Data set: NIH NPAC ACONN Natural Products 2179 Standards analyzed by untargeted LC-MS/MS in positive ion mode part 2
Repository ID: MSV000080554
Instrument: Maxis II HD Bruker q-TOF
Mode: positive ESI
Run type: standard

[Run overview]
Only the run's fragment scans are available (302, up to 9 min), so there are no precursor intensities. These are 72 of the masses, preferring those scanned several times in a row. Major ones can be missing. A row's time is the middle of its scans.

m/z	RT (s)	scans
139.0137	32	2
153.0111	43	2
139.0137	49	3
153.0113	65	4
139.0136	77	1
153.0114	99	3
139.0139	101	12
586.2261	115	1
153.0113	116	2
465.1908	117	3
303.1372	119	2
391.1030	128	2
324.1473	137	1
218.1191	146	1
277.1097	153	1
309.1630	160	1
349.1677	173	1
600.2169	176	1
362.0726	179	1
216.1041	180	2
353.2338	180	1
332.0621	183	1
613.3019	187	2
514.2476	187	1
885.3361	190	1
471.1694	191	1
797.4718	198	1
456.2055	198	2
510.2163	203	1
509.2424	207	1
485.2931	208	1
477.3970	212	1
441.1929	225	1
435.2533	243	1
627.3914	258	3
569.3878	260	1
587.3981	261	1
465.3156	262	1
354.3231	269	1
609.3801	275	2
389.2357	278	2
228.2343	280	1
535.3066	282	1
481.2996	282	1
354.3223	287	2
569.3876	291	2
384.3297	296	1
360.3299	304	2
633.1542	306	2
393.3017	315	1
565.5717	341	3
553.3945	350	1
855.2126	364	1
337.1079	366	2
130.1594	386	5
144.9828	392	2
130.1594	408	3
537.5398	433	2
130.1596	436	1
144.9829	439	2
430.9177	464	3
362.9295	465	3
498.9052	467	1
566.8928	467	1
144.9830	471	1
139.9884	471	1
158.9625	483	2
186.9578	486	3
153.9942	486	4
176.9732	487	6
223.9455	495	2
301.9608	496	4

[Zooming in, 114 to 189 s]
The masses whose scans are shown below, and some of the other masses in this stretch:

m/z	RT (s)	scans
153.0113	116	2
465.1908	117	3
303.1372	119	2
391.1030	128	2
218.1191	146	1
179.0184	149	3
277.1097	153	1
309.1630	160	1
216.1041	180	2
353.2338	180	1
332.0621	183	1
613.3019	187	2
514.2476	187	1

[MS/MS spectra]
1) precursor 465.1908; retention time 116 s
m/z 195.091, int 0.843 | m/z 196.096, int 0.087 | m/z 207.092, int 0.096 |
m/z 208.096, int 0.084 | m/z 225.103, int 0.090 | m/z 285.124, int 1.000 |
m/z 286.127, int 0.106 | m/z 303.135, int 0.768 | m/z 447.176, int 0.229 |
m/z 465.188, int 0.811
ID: Likely formula C22H28N2O9 ([M+H]+, ion C22H29N2O9+). Confidence 0.96. Class: Harmala alkaloids.

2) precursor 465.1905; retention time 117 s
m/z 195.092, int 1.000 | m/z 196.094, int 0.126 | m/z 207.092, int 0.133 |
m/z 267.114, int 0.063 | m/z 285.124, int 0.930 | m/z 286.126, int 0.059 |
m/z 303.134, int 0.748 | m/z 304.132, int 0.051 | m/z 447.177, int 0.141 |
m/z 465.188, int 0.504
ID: Likely formula C22H28N2O9 ([M+H]+, ion C22H29N2O9+). Confidence 0.96. Class: Harmala alkaloids.

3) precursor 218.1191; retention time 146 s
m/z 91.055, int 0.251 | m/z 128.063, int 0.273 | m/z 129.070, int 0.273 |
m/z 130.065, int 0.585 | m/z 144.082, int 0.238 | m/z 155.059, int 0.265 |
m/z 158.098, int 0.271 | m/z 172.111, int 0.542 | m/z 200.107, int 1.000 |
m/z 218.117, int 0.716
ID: Composition C13H16NO2+; not identified further. Confidence 0.97.

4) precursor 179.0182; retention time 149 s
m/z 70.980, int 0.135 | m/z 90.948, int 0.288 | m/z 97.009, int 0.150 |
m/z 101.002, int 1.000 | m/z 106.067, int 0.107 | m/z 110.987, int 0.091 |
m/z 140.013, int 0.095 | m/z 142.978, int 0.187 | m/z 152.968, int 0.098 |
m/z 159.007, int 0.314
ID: Composition C4H12NaO2S2+; not identified further. Another ion of the same compound would help confirm this. Confidence 0.94.

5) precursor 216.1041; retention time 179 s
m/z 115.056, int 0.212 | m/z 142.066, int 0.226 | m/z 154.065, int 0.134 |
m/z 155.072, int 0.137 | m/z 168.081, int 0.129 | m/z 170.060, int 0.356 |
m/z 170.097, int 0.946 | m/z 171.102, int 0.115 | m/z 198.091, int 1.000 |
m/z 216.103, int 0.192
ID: Likely formula C13H13NO2 ([M+H]+, ion C13H14NO2+). Confidence 0.95.

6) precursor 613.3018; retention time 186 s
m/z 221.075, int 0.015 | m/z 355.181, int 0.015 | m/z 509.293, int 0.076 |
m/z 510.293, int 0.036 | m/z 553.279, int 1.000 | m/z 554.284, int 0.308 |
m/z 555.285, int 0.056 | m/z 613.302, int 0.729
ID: C32H46O10, seen as [M+Na]+; assigned to CC(=O)OC(C)(C)C=CC(=O)C(C)(O)C1C(O)CC2(C)C3CC=C(C(C)(C)C(=O)O)C(CC(=O)O)C3(C)C(=O)CC12C. Confidence 1.00.
Chance of each structure for C32H46O10 [M+Na]+: 1.00 CC(=O)OC(C)(C)C=CC(=O)C(C)(O)C1C(O)CC2(C)C3CC=C(C(C)(C)C(=O)O)C(CC(=O)O)C3(C)C(=O)CC12C; 0.00 something else

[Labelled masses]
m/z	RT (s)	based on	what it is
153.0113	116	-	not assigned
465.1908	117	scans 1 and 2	probably C22H28N2O9 [M+H]+
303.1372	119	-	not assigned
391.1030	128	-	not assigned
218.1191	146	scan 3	C13H16NO2+
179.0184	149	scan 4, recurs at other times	probably C4H12NaO2S2+ (perhaps background, or a peak's tail)
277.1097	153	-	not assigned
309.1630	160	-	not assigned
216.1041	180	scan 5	probably C13H13NO2 [M+H]+
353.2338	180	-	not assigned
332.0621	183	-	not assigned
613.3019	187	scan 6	CC(=O)OC(C)(C)C=CC(=O)C(C)(O)C1C(O)CC2(C)C3CC=C(C(C)(C)C(=O)O)C(CC(=O)O)C3(C)C(=O)CC12C, C32H46O10 [M+Na]+
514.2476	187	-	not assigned